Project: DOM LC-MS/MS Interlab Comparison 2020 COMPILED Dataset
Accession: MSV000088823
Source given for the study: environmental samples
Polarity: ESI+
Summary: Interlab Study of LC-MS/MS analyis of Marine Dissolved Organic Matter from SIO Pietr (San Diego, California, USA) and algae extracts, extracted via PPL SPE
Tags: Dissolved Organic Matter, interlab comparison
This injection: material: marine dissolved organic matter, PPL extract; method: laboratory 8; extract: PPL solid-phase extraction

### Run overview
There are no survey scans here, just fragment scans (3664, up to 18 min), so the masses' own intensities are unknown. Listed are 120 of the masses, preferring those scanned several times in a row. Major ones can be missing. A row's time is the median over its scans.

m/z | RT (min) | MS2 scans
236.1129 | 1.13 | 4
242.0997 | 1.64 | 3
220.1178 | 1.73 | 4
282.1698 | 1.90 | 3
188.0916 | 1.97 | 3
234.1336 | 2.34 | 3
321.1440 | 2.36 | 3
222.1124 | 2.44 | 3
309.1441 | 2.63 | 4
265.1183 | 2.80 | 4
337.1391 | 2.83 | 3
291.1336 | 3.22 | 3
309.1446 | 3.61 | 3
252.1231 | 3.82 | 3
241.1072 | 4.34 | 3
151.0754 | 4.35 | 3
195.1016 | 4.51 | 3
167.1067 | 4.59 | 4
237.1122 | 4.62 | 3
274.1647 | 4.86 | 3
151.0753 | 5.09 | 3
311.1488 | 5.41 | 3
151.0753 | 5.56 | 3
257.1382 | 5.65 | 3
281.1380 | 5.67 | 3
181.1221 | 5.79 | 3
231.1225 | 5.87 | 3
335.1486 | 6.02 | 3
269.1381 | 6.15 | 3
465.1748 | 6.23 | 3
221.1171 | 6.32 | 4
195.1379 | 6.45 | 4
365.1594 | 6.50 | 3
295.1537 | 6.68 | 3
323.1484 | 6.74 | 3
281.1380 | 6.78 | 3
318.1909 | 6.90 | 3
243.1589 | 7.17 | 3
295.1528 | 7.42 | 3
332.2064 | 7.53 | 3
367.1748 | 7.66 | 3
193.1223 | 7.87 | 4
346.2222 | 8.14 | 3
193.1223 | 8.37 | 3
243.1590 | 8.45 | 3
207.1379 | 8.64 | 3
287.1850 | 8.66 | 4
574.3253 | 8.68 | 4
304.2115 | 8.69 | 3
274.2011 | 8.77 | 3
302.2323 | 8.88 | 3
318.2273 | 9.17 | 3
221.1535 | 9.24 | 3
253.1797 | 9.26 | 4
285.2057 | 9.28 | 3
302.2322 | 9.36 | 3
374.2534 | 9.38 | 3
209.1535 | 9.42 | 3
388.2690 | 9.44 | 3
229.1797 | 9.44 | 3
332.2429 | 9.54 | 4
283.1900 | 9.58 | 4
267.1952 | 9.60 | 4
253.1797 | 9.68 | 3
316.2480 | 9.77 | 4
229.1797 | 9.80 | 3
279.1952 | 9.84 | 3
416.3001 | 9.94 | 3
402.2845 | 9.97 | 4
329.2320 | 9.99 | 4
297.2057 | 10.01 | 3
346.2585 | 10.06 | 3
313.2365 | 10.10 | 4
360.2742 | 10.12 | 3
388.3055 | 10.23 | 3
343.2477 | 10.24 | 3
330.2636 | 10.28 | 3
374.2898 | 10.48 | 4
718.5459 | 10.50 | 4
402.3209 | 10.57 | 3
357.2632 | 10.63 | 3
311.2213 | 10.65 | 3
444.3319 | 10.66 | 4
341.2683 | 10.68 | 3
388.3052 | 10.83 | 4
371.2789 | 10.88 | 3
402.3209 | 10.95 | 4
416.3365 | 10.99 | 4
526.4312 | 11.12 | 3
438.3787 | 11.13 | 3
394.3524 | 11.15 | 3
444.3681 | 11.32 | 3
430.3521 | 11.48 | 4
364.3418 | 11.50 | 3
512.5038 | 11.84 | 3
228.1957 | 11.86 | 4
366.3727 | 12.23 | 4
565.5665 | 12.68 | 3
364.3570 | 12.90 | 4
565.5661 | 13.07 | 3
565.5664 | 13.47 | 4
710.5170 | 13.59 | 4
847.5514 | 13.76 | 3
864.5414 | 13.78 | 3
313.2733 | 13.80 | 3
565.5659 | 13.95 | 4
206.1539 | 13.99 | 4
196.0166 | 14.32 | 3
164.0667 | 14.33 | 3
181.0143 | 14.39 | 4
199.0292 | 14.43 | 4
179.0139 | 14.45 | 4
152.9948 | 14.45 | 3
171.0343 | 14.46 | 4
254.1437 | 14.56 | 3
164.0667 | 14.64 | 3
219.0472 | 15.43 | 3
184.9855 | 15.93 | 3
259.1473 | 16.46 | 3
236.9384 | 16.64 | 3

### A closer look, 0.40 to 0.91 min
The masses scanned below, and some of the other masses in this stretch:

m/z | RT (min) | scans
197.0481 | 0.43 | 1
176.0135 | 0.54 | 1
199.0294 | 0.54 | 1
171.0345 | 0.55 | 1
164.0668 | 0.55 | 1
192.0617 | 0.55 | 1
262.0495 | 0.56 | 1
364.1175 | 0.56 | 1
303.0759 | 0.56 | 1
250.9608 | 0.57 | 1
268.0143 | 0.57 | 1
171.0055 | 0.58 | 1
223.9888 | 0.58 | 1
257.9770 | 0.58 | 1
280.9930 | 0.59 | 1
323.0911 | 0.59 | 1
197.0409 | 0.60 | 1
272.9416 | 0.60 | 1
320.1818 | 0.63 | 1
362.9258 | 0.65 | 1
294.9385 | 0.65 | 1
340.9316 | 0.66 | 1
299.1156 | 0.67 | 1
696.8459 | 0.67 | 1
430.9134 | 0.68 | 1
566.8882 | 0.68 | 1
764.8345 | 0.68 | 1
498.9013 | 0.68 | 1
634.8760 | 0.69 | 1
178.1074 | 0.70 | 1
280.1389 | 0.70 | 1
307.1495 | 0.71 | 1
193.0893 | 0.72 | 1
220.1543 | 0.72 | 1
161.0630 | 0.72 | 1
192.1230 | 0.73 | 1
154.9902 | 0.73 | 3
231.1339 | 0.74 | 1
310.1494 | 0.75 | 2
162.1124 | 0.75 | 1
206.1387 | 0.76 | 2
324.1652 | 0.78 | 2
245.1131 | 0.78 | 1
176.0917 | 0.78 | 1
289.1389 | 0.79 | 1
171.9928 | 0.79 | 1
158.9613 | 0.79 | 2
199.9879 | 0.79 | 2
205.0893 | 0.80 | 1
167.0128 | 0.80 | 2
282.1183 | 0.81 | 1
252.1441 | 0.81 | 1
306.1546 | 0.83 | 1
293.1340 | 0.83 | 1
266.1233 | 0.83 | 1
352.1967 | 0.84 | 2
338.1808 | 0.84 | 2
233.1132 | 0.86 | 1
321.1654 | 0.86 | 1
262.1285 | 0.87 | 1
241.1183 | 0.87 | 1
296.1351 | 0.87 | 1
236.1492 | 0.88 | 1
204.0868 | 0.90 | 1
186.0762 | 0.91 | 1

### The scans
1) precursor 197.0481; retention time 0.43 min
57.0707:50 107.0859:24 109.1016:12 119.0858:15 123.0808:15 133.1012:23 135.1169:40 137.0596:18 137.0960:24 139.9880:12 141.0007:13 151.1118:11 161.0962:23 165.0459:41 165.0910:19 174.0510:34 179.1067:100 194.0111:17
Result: No confident match or formula.

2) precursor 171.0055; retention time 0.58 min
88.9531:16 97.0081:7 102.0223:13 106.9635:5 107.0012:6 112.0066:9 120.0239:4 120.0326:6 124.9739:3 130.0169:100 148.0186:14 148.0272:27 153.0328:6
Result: Reads as calcium adduct ion (CaC2H8N2O3Na+).

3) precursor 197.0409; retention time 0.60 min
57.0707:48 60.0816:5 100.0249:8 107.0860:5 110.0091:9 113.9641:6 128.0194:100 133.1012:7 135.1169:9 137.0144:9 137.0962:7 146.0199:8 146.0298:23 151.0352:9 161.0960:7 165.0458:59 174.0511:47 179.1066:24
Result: Not annotated.

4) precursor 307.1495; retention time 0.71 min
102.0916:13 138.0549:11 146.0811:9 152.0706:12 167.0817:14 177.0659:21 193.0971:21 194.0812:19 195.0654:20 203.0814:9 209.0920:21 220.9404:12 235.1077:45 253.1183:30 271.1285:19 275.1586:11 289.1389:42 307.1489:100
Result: C12H23N2O7+; most likely C12H22N2O7 as [M+H]+. No structure assigned.
Peaks: 102.0916 = C5H12NO+; 138.0549 = C7H8NO2+; 146.0811 = C6H12NO3+ (C6H11NO4 lost); 152.0706 = C8H10NO2+; 167.0817 = C8H11N2O2+; 177.0659 = C9H9N2O2+; 193.0971 = C10H13N2O2+; 194.0812 = C10H12NO3+; 195.0654 = C10H11O4+; 203.0814 = C11H11N2O2+; 209.0920 = C10H13N2O3+; 235.1077 = C12H15N2O3+; 253.1183 = C12H17N2O4+ (3 H2O lost); 271.1285 = C12H19N2O5+ (2 H2O lost); 307.1489 = C12H23N2O7+ precursor

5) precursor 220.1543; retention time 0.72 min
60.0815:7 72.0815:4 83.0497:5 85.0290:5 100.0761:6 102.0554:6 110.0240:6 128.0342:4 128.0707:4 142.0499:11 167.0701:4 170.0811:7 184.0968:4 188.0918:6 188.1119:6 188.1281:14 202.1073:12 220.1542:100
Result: C10H22NO4+; most likely C10H21NO4 as [M+H]+. No structure assigned.
Peaks: 60.0815 = C3H10N+ (C7H12O4 lost); 72.0815 = C4H10N+ (C6H12O4 lost); 83.0497 = C5H7O+; 85.0290 = C4H5O2+; 100.0761 = C5H10NO+ (C5H12O3 lost); 102.0554 = C4H8NO2+ (C6H14O2 lost); 188.1281 = C9H18NO3+ (CH4O lost); 220.1542 = C10H22NO4+ precursor

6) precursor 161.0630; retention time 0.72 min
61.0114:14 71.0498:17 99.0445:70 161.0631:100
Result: Tentative composition C7H13O2S+.
Peaks: 61.0114 = C2H5S+ (C5H8O2 lost); 71.0498 = C4H7O+ (C3H6OS lost); 99.0445 = C5H7O2+ (C2H6S lost); 161.0631 = C7H13O2S+ precursor
Candidates for C7H13O2S [M]+, with the chance of each: 0.10 [(E)-4-methoxy-4-oxobut-2-enyl]-dimethylsulfanium, COC(=O)C=CC[S+](C)C; 0.05 C=C(C[S+](C)C)C(=O)OC (in silico); 0.04 CC(=O)C(=O)CC[S+](C)C (in silico); 0.81 something else

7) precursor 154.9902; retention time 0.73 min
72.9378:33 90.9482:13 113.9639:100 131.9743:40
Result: Reads as inorganic or metal-containing ion.

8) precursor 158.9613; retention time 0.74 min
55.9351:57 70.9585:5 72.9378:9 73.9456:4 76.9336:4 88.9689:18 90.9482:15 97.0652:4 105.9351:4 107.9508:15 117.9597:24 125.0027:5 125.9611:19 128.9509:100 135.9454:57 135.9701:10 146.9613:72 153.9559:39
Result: Reads as salt cluster ion.

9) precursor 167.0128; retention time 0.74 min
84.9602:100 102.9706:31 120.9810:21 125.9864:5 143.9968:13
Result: Reads as inorganic or metal-containing ion.

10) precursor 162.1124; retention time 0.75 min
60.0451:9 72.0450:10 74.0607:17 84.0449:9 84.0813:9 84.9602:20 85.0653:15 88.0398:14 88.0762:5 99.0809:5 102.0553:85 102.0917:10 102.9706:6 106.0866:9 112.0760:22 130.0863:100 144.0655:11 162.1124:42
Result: The ion is C7H16NO3+.
Peaks: 60.0451 = C2H6NO+ (C5H10O2 lost); 72.0450 = C3H6NO+ (C4H10O2 lost); 74.0607 = C3H8NO+ (C4H8O2 lost); 84.0449 = C4H6NO+; 84.0813 = C5H10N+ (C2H6O3 lost); 85.0653 = C5H9O+ (C2H7NO2 lost); 88.0398 = C3H6NO2+ (C4H10O lost); 88.0762 = C4H10NO+ (C3H6O2 lost); 99.0809 = C6H11O+ (CH5NO2 lost); 102.0553 = C4H8NO2+ (C3H8O lost); 102.0917 = C5H12NO+ (C2H4O2 lost); 106.0866 = C4H12NO2+ (C3H4O lost); 112.0760 = C6H10NO+; 130.0863 = C6H12NO2+ (CH4O lost); 162.1124 = C7H16NO3+ precursor

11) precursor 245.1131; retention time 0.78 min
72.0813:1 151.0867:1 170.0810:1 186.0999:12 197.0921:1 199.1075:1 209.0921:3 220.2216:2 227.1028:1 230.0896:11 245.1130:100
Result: [M+H]+ of C10H16N2O5, probably Palythine, COC1=C(NCC(=O)O)CC(O)(CO)CC1=N. Class: Carboxylic acids and derivatives.
Peaks: 72.0813 = C4H10N+ (C6H7NO5 lost); 151.0867 = C8H11N2O+ (C2H6O4 lost); 170.0810 = C8H12NO3+ (piece *C1=C(OC)C(=N)CC(O)(CO)C1); 197.0921 = C9H13N2O3+ (CH4O2 lost); 199.1075 = C9H15N2O3+ (CH2O2 lost); 209.0921 = C10H13N2O3+ (2 H2O lost); 227.1028 = C10H15N2O4+ (H2O lost); 230.0896 = C9H14N2O5+•; 245.1130 = C10H17N2O5+ precursor
Candidates for C10H16N2O5 [M+H]+, with the chance of each: 0.78 Palythine, COC1=C(NCC(=O)O)CC(O)(CO)CC1=N; 0.22 something else

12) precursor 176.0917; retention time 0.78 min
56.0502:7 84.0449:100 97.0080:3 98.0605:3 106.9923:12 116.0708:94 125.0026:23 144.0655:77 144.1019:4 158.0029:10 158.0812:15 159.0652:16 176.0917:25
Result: [M+H]+ of C7H13NO4; best candidate, uncertain: dimethyl 2-aminopentanedioate, COC(=O)CCC(N)C(=O)OC. Class: Carboxylic acids and derivatives.
Peaks: 56.0502 = C3H6N+ (C4H8O4 lost); 84.0449 = C4H6NO+ (C3H8O3 lost); 116.0708 = C5H10NO2+ (C2H4O2 lost); 144.0655 = C6H10NO3+ (CH4O lost); 158.0812 = C7H12NO3+ (H2O lost); 159.0652 = C7H11O4+ (NH3 lost); 176.0917 = C7H14NO4+ precursor
Candidates for C7H13NO4 [M+H]+, with the chance of each: 0.69 dimethyl 2-aminopentanedioate, COC(=O)CCC(N)C(=O)OC; 0.31 something else

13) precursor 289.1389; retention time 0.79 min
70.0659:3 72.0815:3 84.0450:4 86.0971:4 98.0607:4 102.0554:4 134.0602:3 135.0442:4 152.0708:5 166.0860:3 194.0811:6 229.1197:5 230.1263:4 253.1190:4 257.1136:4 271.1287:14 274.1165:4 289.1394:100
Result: The ion is C12H21N2O6+. This ion alone may not settle the call.
Peaks: 70.0659 = C4H8N+; 72.0815 = C4H10N+; 84.0450 = C4H6NO+; 86.0971 = C5H12N+; 98.0607 = C5H8NO+ (C7H13NO5 lost); 102.0554 = C4H8NO2+ (C8H13NO4 lost); 134.0602 = C8H8NO+; 135.0442 = C8H7O2+; 152.0708 = C8H10NO2+ (C4H11NO4 lost); 166.0860 = C9H12NO2+ (C3H9NO4 lost); 194.0811 = C10H12NO3+; 229.1197 = C10H17N2O4+ (C2H4O2 lost); 253.1190 = C12H17N2O4+ (2 H2O lost); 257.1136 = C11H17N2O5+ (CH4O lost); 271.1287 = C12H19N2O5+ (H2O lost); 274.1165 = C11H18N2O6+•; 289.1394 = C12H21N2O6+ precursor

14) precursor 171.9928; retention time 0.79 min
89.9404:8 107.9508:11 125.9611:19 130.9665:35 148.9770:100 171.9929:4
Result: Reads as inorganic or metal-containing ion.

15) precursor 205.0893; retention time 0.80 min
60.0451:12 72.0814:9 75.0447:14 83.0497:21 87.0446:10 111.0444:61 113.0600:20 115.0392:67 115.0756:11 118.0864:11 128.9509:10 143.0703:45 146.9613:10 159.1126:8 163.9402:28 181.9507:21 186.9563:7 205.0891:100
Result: By mass alone: 143.0703 C7H11O3+, 115.0756 C6H11O2+, 115.0392 C5H7O3+, 113.0600 C6H9O2+, 87.0446 C4H7O2+, 83.0497 C5H7O+, 75.0447 C3H7O2+.

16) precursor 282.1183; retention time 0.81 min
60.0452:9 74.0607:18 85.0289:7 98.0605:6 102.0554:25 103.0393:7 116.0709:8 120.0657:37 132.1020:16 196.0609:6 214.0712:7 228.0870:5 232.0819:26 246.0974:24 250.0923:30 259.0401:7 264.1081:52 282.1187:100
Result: C10H20NO8+; most likely C10H19NO8 as [M+H]+. No structure assigned.
Peaks: 60.0452 = C2H6NO+; 74.0607 = C3H8NO+; 85.0289 = C4H5O2+ (C6H15NO6 lost); 98.0605 = C5H8NO+ (C5H12O7 lost); 102.0554 = C4H8NO2+ (C6H12O6 lost); 103.0393 = C4H7O3+ (C6H13NO5 lost); 116.0709 = C5H10NO2+ (C5H10O6 lost); 120.0657 = C4H10NO3+ (C6H10O5 lost); 132.1020 = C6H14NO2+ (C4H6O6 lost); 196.0609 = C9H10NO4+; 214.0712 = C9H12NO5+; 228.0870 = C10H14NO5+ (3 H2O lost); 232.0819 = C9H14NO6+; 246.0974 = C10H16NO6+ (2 H2O lost); 250.0923 = C9H16NO7+ (CH4O lost); 264.1081 = C10H18NO7+ (H2O lost); 282.1187 = C10H20NO8+ precursor

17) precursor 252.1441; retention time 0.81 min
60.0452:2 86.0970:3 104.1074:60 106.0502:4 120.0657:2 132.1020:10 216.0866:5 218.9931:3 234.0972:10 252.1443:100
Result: C10H22NO6+; most likely C10H22NO6 as [M]+. No structure assigned.
Peaks: 86.0970 = C5H12N+ (C5H10O6 lost); 104.1074 = C5H14NO+ (C5H8O5 lost); 106.0502 = C3H8NO3+ (C7H14O3 lost); 132.1020 = C6H14NO2+ (C4H8O4 lost); 252.1443 = C10H22NO6+ precursor
Candidates for C10H22NO6 [M]+, with the chance of each: 0.20 C[N+](C)(C)CCOC(=O)C(O)C(O)C(O)CO (in silico); 0.80 something else

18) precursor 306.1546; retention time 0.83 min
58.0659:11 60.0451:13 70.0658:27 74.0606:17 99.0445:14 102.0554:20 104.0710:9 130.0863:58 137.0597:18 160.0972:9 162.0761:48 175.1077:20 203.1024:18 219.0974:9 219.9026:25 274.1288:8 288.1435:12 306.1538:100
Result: Tentative composition C13H24NO7+.
Peaks: 58.0659 = C3H8N+; 60.0451 = C2H6NO+; 70.0658 = C4H8N+; 74.0606 = C3H8NO+; 99.0445 = C5H7O2+; 102.0554 = C4H8NO2+; 104.0710 = C4H10NO2+; 130.0863 = C6H12NO2+ (C7H12O5 lost); 137.0597 = C8H9O2+; 160.0972 = C7H14NO3+ (C6H10O4 lost); 162.0761 = C6H12NO4+ (C7H12O3 lost); 274.1288 = C12H20NO6+ (CH4O lost); 306.1538 = C13H24NO7+ precursor

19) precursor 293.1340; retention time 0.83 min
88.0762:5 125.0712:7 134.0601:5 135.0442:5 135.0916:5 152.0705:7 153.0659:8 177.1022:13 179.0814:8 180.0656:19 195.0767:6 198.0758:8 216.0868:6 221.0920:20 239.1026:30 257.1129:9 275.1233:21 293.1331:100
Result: Neutral losses: H2O to 275.1233, 2 H2O to 257.1129, 3 H2O to 239.1026. By mass alone: 125.0712 C6H9N2O+, 88.0762 C4H10NO+.

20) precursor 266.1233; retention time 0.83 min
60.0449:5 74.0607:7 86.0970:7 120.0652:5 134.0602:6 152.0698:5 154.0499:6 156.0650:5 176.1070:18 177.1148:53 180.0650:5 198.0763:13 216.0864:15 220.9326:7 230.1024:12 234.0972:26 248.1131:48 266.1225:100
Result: C10H20NO7+; most likely C10H19NO7 as [M+H]+. No structure assigned.
Peaks: 60.0449 = C2H6NO+; 74.0607 = C3H8NO+ (C7H12O6 lost); 86.0970 = C5H12N+ (C5H8O7 lost); 120.0652 = C4H10NO3+ (C6H10O4 lost); 134.0602 = C8H8NO+; 154.0499 = C7H8NO3+; 156.0650 = C7H10NO3+; 180.0650 = C9H10NO3+; 198.0763 = C9H12NO4+; 216.0864 = C9H14NO5+; 230.1024 = C10H16NO5+ (2 H2O lost); 234.0972 = C9H16NO6+ (CH4O lost); 248.1131 = C10H18NO6+ (H2O lost); 266.1225 = C10H20NO7+ precursor

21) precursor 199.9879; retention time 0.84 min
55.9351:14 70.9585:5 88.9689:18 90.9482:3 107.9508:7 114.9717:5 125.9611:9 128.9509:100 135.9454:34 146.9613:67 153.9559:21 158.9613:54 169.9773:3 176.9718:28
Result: Reads as inorganic or metal-containing ion.

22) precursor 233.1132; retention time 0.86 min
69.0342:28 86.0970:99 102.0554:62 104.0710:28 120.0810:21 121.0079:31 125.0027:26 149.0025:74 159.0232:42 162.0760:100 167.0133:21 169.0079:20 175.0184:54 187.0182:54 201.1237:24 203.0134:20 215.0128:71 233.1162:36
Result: C9H17N2O5+; most likely C9H16N2O5 as [M+H]+. No structure assigned.

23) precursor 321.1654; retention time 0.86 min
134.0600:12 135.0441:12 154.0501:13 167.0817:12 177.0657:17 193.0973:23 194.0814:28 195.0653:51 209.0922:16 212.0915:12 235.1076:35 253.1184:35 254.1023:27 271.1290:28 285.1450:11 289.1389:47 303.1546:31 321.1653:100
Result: C13H25N2O7+; most likely C13H24N2O7 as [M+H]+. No structure assigned.
Peaks: 134.0600 = C8H8NO+; 135.0441 = C8H7O2+; 154.0501 = C7H8NO3+; 167.0817 = C8H11N2O2+; 193.0973 = C10H13N2O2+; 194.0814 = C10H12NO3+; 195.0653 = C10H11O4+; 209.0922 = C10H13N2O3+; 212.0915 = C10H14NO4+; 235.1076 = C12H15N2O3+; 253.1184 = C12H17N2O4+; 254.1023 = C12H16NO5+; 271.1290 = C12H19N2O5+; 285.1450 = C13H21N2O5+ (2 H2O lost); 321.1653 = C13H25N2O7+ precursor

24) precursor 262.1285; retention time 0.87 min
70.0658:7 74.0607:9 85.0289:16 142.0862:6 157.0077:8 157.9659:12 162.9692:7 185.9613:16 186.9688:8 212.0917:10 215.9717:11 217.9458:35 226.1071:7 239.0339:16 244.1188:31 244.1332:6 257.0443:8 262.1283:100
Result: Tentative composition C11H20NO6+.
Peaks: 70.0658 = C4H8N+ (C7H12O6 lost); 74.0607 = C3H8NO+ (C8H12O5 lost); 85.0289 = C4H5O2+ (C7H15NO4 lost); 142.0862 = C7H12NO2+ (C4H8O4 lost); 212.0917 = C10H14NO4+; 226.1071 = C11H16NO4+ (2 H2O lost); 244.1188 = C11H18NO5+ (H2O lost); 262.1283 = C11H20NO6+ precursor

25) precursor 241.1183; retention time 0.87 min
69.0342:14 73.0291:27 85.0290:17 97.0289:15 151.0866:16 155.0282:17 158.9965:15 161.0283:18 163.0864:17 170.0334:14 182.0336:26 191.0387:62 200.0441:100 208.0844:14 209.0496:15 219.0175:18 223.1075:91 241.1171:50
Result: The ion is C11H17N2O4+. This scan alone may not settle the call.

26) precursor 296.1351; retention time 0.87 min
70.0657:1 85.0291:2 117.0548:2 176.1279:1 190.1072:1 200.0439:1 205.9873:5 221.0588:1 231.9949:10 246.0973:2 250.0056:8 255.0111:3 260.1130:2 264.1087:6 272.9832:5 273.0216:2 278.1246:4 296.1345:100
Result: Neutral losses: H2O to 278.1246, CH4O to 264.1087. By mass alone: 117.0548 C5H9O3+, 85.0291 C4H5O2+, 70.0657 C4H8N+.

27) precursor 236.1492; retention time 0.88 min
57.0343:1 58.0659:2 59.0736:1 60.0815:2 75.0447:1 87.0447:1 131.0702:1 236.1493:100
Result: [M+H]+ of C10H21NO5, probably C[N+](C)(C)C(CCOCC(O)CO)C(=O)[O-]. Class: Carboxylic acids and derivatives.
Peaks: 57.0343 = C3H5O+ (C7H17NO4 lost); 58.0659 = C3H8N+ (C7H14O5 lost); 60.0815 = C3H10N+ protonated trimethylamine; 75.0447 = C3H7O2+ (C7H15NO3 lost); 87.0447 = C4H7O2+ (C6H15NO3 lost); 131.0702 = C6H11O3+ (C4H11NO2 lost); 236.1493 = C10H22NO5+ precursor
Candidates for C10H21NO5 [M+H]+, with the chance of each: 0.75 C[N+](C)(C)C(CCOCC(O)CO)C(=O)[O-]; 0.25 something else

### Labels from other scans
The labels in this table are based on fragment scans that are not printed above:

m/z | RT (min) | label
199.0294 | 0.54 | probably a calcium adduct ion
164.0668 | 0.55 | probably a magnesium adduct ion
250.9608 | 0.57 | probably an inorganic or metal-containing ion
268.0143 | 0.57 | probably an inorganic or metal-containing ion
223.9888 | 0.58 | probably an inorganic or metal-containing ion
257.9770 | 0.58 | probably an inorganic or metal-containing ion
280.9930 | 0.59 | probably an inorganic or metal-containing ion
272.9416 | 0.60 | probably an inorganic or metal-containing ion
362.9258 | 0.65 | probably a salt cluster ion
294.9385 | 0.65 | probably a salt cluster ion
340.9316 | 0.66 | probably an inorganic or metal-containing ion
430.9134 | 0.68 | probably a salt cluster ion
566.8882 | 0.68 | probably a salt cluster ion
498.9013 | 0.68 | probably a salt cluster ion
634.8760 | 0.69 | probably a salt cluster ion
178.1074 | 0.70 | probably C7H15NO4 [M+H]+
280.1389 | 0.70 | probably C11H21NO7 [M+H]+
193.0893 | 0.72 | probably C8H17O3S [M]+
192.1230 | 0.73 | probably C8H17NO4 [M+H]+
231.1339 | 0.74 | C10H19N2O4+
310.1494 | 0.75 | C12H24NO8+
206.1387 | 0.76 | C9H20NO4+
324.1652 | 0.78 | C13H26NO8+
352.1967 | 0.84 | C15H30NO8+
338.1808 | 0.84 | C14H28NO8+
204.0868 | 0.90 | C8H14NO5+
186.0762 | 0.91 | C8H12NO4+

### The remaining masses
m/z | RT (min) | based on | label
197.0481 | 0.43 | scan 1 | unassigned
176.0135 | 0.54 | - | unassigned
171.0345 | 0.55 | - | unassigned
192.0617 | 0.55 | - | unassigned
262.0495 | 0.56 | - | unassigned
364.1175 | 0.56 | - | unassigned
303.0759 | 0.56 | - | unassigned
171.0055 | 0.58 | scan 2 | probably a calcium adduct ion
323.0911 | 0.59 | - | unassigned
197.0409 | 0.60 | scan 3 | unassigned
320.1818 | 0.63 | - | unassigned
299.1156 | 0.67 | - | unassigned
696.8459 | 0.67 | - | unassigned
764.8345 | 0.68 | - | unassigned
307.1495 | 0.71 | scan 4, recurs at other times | probably C12H22N2O7 [M+H]+ (perhaps background, or a peak's tail)
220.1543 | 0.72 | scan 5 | probably C10H21NO4 [M+H]+
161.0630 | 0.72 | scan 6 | tentatively C7H13O2S+
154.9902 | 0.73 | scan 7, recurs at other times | probably an inorganic or metal-containing ion (perhaps background, or a peak's tail)
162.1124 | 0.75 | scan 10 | C7H16NO3+
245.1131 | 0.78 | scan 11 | likely Palythine, C10H16N2O5 [M+H]+
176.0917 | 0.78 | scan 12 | tentatively dimethyl 2-aminopentanedioate, C7H13NO4 [M+H]+
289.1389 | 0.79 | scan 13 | probably C12H21N2O6+
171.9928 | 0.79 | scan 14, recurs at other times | probably an inorganic or metal-containing ion (perhaps background, or a peak's tail)
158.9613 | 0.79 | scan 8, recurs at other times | probably a salt cluster ion (perhaps background, or a peak's tail)
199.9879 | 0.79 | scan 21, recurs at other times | probably an inorganic or metal-containing ion (perhaps background, or a peak's tail)
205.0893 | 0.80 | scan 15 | unassigned
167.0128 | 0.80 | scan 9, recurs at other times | probably an inorganic or metal-containing ion (perhaps background, or a peak's tail)
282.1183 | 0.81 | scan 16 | probably C10H19NO8 [M+H]+
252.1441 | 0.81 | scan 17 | probably C10H22NO6 [M]+
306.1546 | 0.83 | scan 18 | tentatively C13H24NO7+
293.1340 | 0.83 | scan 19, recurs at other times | unassigned (perhaps background, or a peak's tail)
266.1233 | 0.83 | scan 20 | probably C10H19NO7 [M+H]+
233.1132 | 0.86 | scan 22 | probably C9H16N2O5 [M+H]+
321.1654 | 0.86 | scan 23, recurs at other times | probably C13H24N2O7 [M+H]+ (perhaps background, or a peak's tail)
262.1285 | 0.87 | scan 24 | tentatively C11H20NO6+
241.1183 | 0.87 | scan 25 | probably C11H17N2O4+
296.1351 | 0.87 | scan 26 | unassigned
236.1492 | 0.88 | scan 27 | likely C[N+](C)(C)C(CCOCC(O)CO)C(=O)[O-], C10H21NO5 [M+H]+